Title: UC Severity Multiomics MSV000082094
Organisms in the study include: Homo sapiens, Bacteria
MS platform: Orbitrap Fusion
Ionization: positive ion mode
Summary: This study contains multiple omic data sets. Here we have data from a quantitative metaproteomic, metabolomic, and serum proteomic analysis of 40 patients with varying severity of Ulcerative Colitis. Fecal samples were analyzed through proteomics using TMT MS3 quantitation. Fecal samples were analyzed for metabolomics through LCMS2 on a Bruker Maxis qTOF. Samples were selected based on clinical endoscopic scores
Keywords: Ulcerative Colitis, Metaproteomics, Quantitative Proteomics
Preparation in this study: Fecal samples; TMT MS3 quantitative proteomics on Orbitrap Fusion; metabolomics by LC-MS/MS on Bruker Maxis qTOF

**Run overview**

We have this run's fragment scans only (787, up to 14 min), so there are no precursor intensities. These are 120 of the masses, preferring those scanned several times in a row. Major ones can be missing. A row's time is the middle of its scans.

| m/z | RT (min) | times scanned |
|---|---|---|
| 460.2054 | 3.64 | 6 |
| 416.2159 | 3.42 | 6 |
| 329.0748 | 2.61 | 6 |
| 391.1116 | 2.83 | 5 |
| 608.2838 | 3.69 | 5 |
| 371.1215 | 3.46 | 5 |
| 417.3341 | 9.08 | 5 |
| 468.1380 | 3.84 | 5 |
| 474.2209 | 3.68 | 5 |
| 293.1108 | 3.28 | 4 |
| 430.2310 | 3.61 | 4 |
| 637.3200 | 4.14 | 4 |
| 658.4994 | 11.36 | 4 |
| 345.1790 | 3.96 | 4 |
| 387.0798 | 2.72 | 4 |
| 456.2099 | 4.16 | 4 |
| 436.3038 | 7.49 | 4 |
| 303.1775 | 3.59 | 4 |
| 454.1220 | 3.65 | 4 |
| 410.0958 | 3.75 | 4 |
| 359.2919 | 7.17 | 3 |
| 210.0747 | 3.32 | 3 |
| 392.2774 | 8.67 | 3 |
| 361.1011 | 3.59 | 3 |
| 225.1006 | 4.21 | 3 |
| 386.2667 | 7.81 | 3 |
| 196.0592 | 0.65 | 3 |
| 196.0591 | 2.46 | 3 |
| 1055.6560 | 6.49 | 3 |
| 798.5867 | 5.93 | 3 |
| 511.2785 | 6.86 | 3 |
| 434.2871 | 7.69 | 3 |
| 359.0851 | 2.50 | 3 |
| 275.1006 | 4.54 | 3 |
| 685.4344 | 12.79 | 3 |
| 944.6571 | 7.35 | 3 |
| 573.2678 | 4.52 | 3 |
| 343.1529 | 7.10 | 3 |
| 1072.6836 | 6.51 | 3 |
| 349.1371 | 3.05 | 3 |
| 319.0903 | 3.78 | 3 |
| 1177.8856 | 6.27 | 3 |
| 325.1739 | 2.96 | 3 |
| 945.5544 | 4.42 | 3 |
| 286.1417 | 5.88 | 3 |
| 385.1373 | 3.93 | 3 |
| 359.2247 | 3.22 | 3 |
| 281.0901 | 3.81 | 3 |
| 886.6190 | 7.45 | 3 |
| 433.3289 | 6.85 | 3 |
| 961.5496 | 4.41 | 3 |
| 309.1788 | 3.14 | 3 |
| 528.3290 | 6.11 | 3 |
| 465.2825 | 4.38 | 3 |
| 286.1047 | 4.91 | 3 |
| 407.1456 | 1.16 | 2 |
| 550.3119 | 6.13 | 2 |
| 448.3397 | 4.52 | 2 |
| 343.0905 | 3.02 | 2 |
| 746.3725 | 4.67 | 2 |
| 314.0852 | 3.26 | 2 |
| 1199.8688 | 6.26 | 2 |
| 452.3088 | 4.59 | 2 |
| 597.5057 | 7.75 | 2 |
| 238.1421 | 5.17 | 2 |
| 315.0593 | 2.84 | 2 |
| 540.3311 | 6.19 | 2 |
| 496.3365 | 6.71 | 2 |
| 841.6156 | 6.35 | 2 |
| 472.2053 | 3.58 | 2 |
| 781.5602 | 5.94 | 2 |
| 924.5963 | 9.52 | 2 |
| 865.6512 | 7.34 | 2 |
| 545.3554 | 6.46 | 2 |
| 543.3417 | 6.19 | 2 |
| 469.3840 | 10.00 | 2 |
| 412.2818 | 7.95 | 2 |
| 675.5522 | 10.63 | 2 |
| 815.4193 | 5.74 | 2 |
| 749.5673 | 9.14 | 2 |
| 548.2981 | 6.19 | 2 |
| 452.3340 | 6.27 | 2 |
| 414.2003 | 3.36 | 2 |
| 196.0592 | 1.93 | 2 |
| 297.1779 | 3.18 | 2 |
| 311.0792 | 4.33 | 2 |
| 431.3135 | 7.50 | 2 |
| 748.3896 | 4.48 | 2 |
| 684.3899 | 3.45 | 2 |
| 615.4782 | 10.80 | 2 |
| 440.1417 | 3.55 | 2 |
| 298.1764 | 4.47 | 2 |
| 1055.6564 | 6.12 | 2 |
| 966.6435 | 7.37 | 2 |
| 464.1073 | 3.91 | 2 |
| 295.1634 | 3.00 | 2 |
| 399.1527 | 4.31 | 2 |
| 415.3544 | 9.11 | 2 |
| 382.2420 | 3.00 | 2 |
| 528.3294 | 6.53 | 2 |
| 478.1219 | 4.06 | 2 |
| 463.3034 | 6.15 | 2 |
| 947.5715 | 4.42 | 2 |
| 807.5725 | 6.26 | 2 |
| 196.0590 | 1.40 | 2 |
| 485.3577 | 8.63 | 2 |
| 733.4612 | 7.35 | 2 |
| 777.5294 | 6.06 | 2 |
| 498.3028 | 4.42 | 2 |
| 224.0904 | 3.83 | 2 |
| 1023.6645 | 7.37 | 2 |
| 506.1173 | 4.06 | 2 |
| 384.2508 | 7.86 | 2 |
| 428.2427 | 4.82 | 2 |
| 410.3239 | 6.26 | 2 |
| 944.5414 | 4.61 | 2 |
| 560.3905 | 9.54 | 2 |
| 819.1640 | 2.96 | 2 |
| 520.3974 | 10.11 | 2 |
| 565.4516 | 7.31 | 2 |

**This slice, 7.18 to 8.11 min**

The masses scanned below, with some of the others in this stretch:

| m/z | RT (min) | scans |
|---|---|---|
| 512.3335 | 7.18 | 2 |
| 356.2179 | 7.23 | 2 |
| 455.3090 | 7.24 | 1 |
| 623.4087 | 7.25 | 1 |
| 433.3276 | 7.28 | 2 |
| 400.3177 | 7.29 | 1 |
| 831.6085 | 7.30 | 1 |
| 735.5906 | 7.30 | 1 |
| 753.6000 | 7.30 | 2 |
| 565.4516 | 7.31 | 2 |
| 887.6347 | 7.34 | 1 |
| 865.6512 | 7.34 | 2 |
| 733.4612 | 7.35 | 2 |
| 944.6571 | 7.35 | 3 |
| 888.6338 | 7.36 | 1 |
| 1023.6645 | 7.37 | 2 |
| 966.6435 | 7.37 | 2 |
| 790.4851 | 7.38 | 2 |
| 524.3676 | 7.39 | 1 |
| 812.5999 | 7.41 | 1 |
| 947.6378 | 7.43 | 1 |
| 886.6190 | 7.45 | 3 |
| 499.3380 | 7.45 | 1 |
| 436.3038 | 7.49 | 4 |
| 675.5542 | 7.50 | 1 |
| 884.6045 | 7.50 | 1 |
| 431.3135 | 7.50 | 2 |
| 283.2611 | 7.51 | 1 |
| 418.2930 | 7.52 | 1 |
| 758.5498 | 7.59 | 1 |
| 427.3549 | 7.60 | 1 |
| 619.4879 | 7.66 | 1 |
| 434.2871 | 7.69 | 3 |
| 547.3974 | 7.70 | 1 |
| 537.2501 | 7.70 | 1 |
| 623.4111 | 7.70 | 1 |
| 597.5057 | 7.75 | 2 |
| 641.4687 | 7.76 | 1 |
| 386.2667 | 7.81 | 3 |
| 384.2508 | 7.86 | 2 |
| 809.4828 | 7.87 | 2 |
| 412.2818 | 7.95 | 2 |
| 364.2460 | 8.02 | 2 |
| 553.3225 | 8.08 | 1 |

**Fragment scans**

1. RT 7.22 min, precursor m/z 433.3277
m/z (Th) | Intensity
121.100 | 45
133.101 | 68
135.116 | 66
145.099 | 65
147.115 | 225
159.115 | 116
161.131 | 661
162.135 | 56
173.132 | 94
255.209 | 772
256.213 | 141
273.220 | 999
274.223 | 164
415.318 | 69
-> [M+H]+ of C27H44O4; a weak lead is Gitogenin, CC1CCC2(OC1)OC1CC3C4CCC5CC(O)C(O)CC5(C)C4CCC3(C)C1C2C or something close to it. A better scan would help confirm this.
Peak formulas, by exact mass:
- 415.318 = C27H43O3+ loss of H2O
- 273.220 = C19H29O+
- 173.132 = C13H17+
- 161.131 = C12H17+
- 135.116 = C10H15+
- 133.101 = C10H13+
Chance of each structure for C27H44O4 [M+H]+:
- Gitogenin, CC1CCC2(OC1)OC1CC3C4CCC5CC(O)C(O)CC5(C)C4CCC3(C)C1C2C: 35%
- Rockogenin, CC1CCC2(OC1)OC1CC3C4CCC5CC(O)CCC5(C)C4CC(O)C3(C)C1C2C: 6%
- Chlorogenin, CC1CCC2(OC1)OC1CC3C4CC(O)C5CC(O)CCC5(C)C4CCC3(C)C1C2C: 5%
- 5beta-spirostan-1beta,3alpha-diol, CC1CCC2(OC1)OC1CC3C4CCC5CC(O)CC(O)C5(C)C4CCC3(C)C1C2C: 4%
- not listed: 50%

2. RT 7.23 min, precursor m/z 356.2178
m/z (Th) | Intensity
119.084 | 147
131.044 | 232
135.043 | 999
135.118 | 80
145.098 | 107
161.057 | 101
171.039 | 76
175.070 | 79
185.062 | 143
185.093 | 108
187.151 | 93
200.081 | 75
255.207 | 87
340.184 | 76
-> Best ion formula, uncertain: C22H30NO3+. A better scan would help confirm this.
Peak formulas, by exact mass:
- 135.043 = C8H7O2+

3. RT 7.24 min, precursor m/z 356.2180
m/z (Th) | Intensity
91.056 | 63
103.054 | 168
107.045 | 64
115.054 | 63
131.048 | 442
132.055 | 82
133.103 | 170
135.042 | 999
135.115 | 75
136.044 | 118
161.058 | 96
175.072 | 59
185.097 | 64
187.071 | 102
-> Best ion formula, uncertain: C22H30NO3+. A better scan would help confirm this. Much of the strong signal is not assigned to this ion.

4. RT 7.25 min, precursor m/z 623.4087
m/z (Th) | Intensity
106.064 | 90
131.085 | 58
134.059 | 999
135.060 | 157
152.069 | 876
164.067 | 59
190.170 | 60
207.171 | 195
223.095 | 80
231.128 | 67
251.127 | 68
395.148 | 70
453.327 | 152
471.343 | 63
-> Low-mass fragments fit 131.085 C10H11+, 106.064 C7H8N+.

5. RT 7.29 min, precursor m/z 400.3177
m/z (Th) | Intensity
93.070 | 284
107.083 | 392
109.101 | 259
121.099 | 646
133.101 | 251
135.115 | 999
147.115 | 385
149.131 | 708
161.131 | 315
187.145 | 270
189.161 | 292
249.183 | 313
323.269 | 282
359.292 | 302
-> Best ion formula, uncertain: C26H42NO2+. This ion alone may not settle the call. Much of the strong signal is not assigned to this ion.

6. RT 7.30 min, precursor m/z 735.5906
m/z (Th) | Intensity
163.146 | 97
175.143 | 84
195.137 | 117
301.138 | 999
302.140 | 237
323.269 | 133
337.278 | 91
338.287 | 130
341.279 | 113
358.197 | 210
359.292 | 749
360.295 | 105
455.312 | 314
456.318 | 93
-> Best ion formula, uncertain: C48H79O5+. A better scan would help confirm this. Much of the strong signal is not assigned to this ion.

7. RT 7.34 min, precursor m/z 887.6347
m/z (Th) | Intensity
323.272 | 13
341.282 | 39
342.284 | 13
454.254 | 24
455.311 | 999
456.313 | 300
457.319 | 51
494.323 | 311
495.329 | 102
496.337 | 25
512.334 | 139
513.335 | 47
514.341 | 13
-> Composition C54H88NaO8+; not identified further.
Peak formulas, by exact mass:
- 512.334 = C28H48O8+•
- 494.323 = C28H46O7+•
- 455.311 = C27H44NaO4+

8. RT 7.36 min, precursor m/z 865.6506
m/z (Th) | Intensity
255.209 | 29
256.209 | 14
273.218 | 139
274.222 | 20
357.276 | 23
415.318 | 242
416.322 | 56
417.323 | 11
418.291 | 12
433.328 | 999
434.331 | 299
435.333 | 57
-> Appears at about the same time as scan 1, and the two masses fit one molecule, C27H44O4, as [M+H]+ there and [2M+H]+ here. So this ion is probably C54H89O8+.

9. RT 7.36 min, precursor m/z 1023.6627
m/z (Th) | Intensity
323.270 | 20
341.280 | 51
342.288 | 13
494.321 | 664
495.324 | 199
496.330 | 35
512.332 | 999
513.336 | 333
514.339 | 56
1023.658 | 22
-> Best ion formula, uncertain: C62H91N2O10+.
Peak formulas, by exact mass:
- 1023.658 = C62H91N2O10+ precursor
- 512.332 = C38H42N+
- 494.321 = C28H46O7+•
- 341.280 = C19H37N2O3+

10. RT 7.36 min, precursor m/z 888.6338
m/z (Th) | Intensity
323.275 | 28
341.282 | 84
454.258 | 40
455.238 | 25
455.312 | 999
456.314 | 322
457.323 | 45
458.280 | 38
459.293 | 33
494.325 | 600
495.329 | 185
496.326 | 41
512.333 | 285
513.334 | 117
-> Best ion formula, uncertain: C54H88NaO8+. The selected precursor is its M+1 isotope peak.

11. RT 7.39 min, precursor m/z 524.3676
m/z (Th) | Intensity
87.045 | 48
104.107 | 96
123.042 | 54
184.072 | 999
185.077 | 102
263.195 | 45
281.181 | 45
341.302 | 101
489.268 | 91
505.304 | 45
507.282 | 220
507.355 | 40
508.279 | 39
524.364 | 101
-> LPC 18:0, C26H54NO7P, [M+H]+; lysophosphatidylcholine by its class-specific fragments.
Peak formulas, by exact mass:
- 524.364 = C26H55NO7P+ precursor
- 184.072 = C5H15NO4P+
- 104.107 = C5H14NO+

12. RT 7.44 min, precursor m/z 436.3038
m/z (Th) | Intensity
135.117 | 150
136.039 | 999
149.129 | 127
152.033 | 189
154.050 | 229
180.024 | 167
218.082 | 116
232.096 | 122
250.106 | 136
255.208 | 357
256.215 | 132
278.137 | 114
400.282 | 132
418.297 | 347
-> Composition C25H42NO5+; not identified further. A better scan would help confirm this.

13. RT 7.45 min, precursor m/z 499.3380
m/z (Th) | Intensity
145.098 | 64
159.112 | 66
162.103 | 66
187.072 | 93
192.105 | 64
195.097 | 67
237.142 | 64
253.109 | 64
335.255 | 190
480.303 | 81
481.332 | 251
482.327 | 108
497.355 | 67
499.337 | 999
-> Low-mass fragments fit 159.112 C7H15N2O2+.

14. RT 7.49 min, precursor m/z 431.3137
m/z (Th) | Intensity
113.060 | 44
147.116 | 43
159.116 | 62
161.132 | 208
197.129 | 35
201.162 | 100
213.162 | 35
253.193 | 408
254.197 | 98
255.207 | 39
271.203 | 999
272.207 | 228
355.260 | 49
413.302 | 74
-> Best ion formula, uncertain: C27H43O4+. A better scan would help confirm this.

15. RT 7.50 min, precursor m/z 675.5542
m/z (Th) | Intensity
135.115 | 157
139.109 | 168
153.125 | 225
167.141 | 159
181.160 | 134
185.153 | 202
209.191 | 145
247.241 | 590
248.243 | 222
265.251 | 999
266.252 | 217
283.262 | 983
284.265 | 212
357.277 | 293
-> Unknown.

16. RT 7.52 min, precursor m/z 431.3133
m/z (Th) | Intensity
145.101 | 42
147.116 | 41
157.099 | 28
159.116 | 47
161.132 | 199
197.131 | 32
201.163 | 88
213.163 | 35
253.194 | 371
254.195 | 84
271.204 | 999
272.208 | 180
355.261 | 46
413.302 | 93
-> Composition C27H43O4+; not identified further. Class: Steroids and steroid derivatives.
Peak formulas, by exact mass:
- 271.204 = C19H27O+
- 253.194 = C19H25+
- 201.163 = C15H21+
- 161.132 = C12H17+
- 159.116 = C12H15+
- 147.116 = C11H15+
- 145.101 = C11H13+

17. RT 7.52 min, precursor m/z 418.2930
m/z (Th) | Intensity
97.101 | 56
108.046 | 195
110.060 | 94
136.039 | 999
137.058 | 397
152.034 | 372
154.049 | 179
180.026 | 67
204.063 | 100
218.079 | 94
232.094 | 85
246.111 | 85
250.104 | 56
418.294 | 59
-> Best ion formula, uncertain: C25H40NO4+. A better scan would help confirm this.
Peak formulas, by exact mass:
- 418.294 = C25H40NO4+ precursor
- 246.111 = C14H16NO3+
- 154.049 = C7H8NO3+
- 152.034 = C7H6NO3+
- 136.039 = C7H6NO2+
- 110.060 = C6H8NO+
- 97.101 = C7H13+

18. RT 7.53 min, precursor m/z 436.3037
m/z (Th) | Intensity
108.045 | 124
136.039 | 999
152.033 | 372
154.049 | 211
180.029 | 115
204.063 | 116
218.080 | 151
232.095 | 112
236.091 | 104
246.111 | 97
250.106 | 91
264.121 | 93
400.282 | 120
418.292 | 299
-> Likely formula C25H41NO5 ([M+H]+, ion C25H42NO5+). Class: Benzene and substituted derivatives.
Peak formulas, by exact mass:
- 400.282 = C25H38NO3+ loss of 2 H2O
- 250.106 = C13H16NO4+
- 236.091 = C12H14NO4+
- 218.080 = C12H12NO3+
- 180.029 = C8H6NO4+
- 154.049 = C7H8NO3+
- 152.033 = C7H6NO3+
- 136.039 = C7H6NO2+
- 108.045 = C6H6NO+
Chance of each structure for C25H41NO5 [M+H]+:
- CCCCCCC(O)CCCCCCCCCCC(=O)Nc1ccc(O)c(C(=O)O)c1 (in silico): 21%
- not listed: 79%

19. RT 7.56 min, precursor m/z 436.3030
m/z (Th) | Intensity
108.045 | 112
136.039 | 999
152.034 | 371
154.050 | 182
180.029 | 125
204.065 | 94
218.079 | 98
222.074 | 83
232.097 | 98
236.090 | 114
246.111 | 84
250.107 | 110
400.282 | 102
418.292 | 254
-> Composition C25H42NO5+; not identified further.
Peak formulas, by exact mass:
- 418.292 = C25H40NO4+ loss of H2O
- 400.282 = C25H38NO3+ loss of 2 H2O
- 250.107 = C13H16NO4+
- 232.097 = C13H14NO3+
- 204.065 = C11H10NO3+
- 180.029 = C8H6NO4+
- 154.050 = C7H8NO3+
- 152.034 = C7H6NO3+
- 136.039 = C7H6NO2+
- 108.045 = C6H6NO+

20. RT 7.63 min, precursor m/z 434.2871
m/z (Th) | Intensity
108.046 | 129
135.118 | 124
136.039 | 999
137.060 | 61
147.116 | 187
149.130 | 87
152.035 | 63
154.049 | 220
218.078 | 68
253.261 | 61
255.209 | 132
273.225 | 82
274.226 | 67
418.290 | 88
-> Composition C25H40NO5+; not identified further.
Peak formulas, by exact mass:
- 255.209 = C19H27+
- 154.049 = C7H8NO3+
- 152.035 = C7H6NO3+
- 147.116 = C11H15+
- 137.060 = C8H9O2+
- 136.039 = C7H6NO2+
Chance of each structure for C25H39NO5 [M+H]+:
- 3-Nitrobenzyl 3-oxooctadecanoate, CCCCCCCCCCCCCCCC(=O)CC(=O)OCc1cccc([N+](=O)[O-])c1: 13%
- not listed: 87%

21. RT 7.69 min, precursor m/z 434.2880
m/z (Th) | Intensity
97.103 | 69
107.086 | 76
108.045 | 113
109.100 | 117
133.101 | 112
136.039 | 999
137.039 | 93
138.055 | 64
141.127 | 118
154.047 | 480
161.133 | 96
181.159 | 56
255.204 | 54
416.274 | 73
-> Likely formula C25H39NO5 ([M+H]+, ion C25H40NO5+).
Peak formulas, by exact mass:
- 181.159 = C12H21O+
- 161.133 = C12H17+
- 141.127 = C9H17O+
- 138.055 = C7H8NO2+
- 136.039 = C7H6NO2+
- 133.101 = C10H13+
- 109.100 = C8H13+

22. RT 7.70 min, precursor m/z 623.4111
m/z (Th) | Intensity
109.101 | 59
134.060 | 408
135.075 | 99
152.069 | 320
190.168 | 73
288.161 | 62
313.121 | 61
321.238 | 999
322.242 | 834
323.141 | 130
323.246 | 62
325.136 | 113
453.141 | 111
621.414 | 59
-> Low-mass fragments fit 109.101 C8H13+.

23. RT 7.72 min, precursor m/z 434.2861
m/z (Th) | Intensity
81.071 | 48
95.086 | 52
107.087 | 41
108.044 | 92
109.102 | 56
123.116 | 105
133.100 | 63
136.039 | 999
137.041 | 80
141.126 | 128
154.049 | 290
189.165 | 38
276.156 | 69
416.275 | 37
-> Composition C25H40NO5+; not identified further. A better scan would help confirm this.
Peak formulas, by exact mass:
- 154.049 = C7H8NO3+
- 141.126 = C9H17O+
- 136.039 = C7H6NO2+
- 133.100 = C10H13+
- 123.116 = C9H15+
- 108.044 = C6H6NO+
- 95.086 = C7H11+
Chance of each structure:
- 3-Nitrobenzyl 3-oxooctadecanoate, CCCCCCCCCCCCCCCC(=O)CC(=O)OCc1cccc([N+](=O)[O-])c1 as [M+H]+: 12%
- CC(=CCCC(C=O)=CCC(O)C1=CC(=O)OC1O)CCC1=C(C)CCCC1(C)C as [M+NH4]+: 5%
- not listed: 83%

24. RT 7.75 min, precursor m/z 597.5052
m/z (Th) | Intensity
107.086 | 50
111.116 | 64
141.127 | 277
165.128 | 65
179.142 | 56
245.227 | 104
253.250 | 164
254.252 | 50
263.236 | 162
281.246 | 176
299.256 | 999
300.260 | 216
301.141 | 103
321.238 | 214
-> Composition C36H69O6+; not identified further. A better scan would help confirm this.

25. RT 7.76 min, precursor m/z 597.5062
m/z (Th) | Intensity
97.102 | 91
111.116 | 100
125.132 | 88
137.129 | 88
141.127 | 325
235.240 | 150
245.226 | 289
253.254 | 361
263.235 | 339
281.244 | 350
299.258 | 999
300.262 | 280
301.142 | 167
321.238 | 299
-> Possibly a dimer of the ion at 299.258. Low-mass fragments fit 141.127 C9H17O+, 125.132 C9H17+, 111.116 C8H15+.

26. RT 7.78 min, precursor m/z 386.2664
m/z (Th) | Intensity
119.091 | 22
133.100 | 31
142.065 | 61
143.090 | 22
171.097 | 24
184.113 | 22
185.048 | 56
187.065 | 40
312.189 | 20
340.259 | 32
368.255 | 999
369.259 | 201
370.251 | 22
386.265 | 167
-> Best ion formula, uncertain: C24H36NO3+.

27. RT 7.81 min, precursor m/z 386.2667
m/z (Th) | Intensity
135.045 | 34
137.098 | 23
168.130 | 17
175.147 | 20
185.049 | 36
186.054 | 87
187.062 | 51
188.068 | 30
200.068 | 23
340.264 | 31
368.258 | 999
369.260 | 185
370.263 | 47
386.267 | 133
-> Best ion formula, uncertain: C24H36NO3+.
Peak formulas, by exact mass:
- 386.267 = C24H36NO3+ precursor
- 368.258 = C24H34NO2+ loss of H2O
- 186.054 = C11H8NO2+

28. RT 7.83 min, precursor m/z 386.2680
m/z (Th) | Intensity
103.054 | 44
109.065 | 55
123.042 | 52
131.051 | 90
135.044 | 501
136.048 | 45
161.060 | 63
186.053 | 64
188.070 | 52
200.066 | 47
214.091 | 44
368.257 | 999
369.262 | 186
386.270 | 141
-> Best ion formula, uncertain: C24H36NO3+. A better scan would help confirm this.
Peak formulas, by exact mass:
- 386.270 = C24H36NO3+ precursor
- 368.257 = C24H34NO2+ loss of H2O
- 188.070 = C11H10NO2+
- 161.060 = C10H9O2+
- 135.044 = C8H7O2+
- 109.065 = C7H9O+
- 103.054 = C8H7+

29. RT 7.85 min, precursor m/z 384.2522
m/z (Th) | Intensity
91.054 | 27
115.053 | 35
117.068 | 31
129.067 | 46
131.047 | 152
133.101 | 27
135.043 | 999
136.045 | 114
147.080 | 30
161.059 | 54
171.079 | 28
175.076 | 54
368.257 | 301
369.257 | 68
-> Composition C24H34NO3+; not identified further. A better scan would help confirm this.
Peak formulas, by exact mass:
- 161.059 = C10H9O2+
- 135.043 = C8H7O2+

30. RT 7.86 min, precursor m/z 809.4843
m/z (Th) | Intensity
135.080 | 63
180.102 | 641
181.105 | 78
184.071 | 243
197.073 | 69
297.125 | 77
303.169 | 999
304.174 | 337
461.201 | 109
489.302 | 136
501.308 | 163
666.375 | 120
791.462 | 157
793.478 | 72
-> Low-mass fragments fit 135.080 C9H11O+.

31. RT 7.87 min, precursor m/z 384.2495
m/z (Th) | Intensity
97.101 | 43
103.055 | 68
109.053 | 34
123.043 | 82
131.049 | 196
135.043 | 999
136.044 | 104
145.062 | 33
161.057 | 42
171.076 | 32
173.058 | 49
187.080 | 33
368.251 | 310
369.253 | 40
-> Composition C24H34NO3+; not identified further. A better scan would help confirm this.
Peak formulas, by exact mass:
- 173.058 = C11H9O2+
- 135.043 = C8H7O2+
- 131.049 = C9H7O+
- 123.043 = C7H7O2+
- 103.055 = C8H7+
- 97.101 = C7H13+

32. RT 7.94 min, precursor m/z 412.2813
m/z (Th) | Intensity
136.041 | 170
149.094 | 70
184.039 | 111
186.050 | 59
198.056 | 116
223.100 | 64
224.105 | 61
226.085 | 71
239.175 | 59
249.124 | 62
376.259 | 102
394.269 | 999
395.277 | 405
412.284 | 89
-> Best ion formula, uncertain: C26H38NO3+.

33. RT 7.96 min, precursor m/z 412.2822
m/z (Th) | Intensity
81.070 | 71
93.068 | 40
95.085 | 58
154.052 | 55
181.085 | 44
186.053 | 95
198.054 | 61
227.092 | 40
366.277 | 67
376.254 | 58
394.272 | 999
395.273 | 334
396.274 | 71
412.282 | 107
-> Best ion formula, uncertain: C26H38NO3+.
Peak formulas, by exact mass:
- 412.282 = C26H38NO3+ precursor
- 394.272 = C26H36NO2+ loss of H2O
- 366.277 = C25H36NO+ loss of CH2O2
- 198.054 = C12H8NO2+
- 181.085 = C10H13O3+
- 95.085 = C7H11+
- 81.070 = C6H9+
Chance of each structure for C26H37NO3 [M+H]+:
- Dysolenticin J, CC1(C)C(O)CCC2(C)C3CCC4(C)C(C5=CC(=O)NC5=O)CCC4(C)C3=CCC12: 15%
- not listed: 85%

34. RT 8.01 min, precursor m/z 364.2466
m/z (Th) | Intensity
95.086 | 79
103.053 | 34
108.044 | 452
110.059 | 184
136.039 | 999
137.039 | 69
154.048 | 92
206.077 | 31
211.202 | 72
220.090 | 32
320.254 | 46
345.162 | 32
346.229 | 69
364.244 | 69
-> Candidate ion formulas, none certain: C21H34NO4+, score 0.48. Low-mass fragments fit 108.044 C6H6NO+, 95.086 C7H11+.

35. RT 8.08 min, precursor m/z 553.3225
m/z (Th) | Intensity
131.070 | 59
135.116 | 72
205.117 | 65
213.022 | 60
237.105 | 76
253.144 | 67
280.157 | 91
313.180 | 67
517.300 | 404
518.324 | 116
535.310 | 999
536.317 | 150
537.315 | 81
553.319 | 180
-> Low-mass fragments fit 135.116 C10H15+, 131.070 C6H11O3+.

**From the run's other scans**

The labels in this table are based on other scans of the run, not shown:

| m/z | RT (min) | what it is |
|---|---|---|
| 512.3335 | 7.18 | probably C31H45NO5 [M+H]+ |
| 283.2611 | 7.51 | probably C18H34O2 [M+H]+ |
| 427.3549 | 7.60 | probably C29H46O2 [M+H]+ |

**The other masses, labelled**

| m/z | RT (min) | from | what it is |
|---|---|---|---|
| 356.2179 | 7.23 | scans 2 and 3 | tentatively C22H30NO3+ |
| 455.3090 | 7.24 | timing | probably [M+Na]+ of the molecule that gives 433.3276 (tentatively Gitogenin or an isomer) |
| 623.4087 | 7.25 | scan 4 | unknown |
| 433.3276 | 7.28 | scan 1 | tentatively Gitogenin or an isomer, C27H44O4 [M+H]+ |
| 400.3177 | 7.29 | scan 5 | tentatively C26H42NO2+ (the spectrum may be mixed) |
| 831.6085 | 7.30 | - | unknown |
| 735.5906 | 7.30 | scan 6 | tentatively C48H79O5+ (the spectrum may be mixed) |
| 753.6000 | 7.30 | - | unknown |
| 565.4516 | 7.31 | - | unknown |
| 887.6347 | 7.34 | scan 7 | C54H88NaO8+ |
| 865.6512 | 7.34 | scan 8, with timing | probably [2M+H]+ of the molecule that gives 433.3276 (tentatively Gitogenin or an isomer) |
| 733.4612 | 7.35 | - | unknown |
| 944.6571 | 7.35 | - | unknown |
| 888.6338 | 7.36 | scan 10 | perhaps an isotope peak of C54H88NaO8+ |
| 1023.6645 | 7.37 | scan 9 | tentatively C62H91N2O10+ |
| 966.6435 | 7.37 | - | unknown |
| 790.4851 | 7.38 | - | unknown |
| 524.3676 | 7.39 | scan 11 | LPC 18:0, C26H54NO7P [M+H]+ |
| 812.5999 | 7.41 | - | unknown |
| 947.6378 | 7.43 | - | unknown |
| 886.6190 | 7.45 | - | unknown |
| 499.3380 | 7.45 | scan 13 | unknown |
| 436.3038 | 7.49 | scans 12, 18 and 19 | probably C25H41NO5 [M+H]+ |
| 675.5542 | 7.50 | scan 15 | unknown |
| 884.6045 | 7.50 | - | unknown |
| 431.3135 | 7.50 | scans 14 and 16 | tentatively C27H43O4+ |
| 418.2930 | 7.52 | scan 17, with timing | probably [M+H-H2O]+ of the molecule that gives 436.3038 (C25H41NO5) |
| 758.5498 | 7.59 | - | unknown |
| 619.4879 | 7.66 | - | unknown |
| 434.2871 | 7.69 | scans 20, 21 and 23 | probably C25H39NO5 [M+H]+ |
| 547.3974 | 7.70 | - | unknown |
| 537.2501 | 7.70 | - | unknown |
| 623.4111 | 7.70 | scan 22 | unknown |
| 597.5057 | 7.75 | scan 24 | probably C36H69O6+ |
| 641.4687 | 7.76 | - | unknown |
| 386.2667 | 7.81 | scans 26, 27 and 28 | tentatively C24H36NO3+ |
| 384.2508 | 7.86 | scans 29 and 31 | probably C24H34NO3+ |
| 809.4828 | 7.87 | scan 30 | unknown |
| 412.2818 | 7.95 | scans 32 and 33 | tentatively C26H38NO3+ |
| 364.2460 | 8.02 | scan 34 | unknown |
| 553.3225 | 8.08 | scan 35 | unknown |

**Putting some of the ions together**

- At 7.28 min, 3 masses probably come from one molecule, tentatively Gitogenin or an isomer (C27H44O4): 433.3276 [M+H]+, 455.3090 [M+Na]+ and 865.6512 [2M+H]+.
- At 7.49 min, 2 masses probably come from one molecule, C25H41NO5: 436.3038 [M+H]+ and 418.2930 [M+H-H2O]+.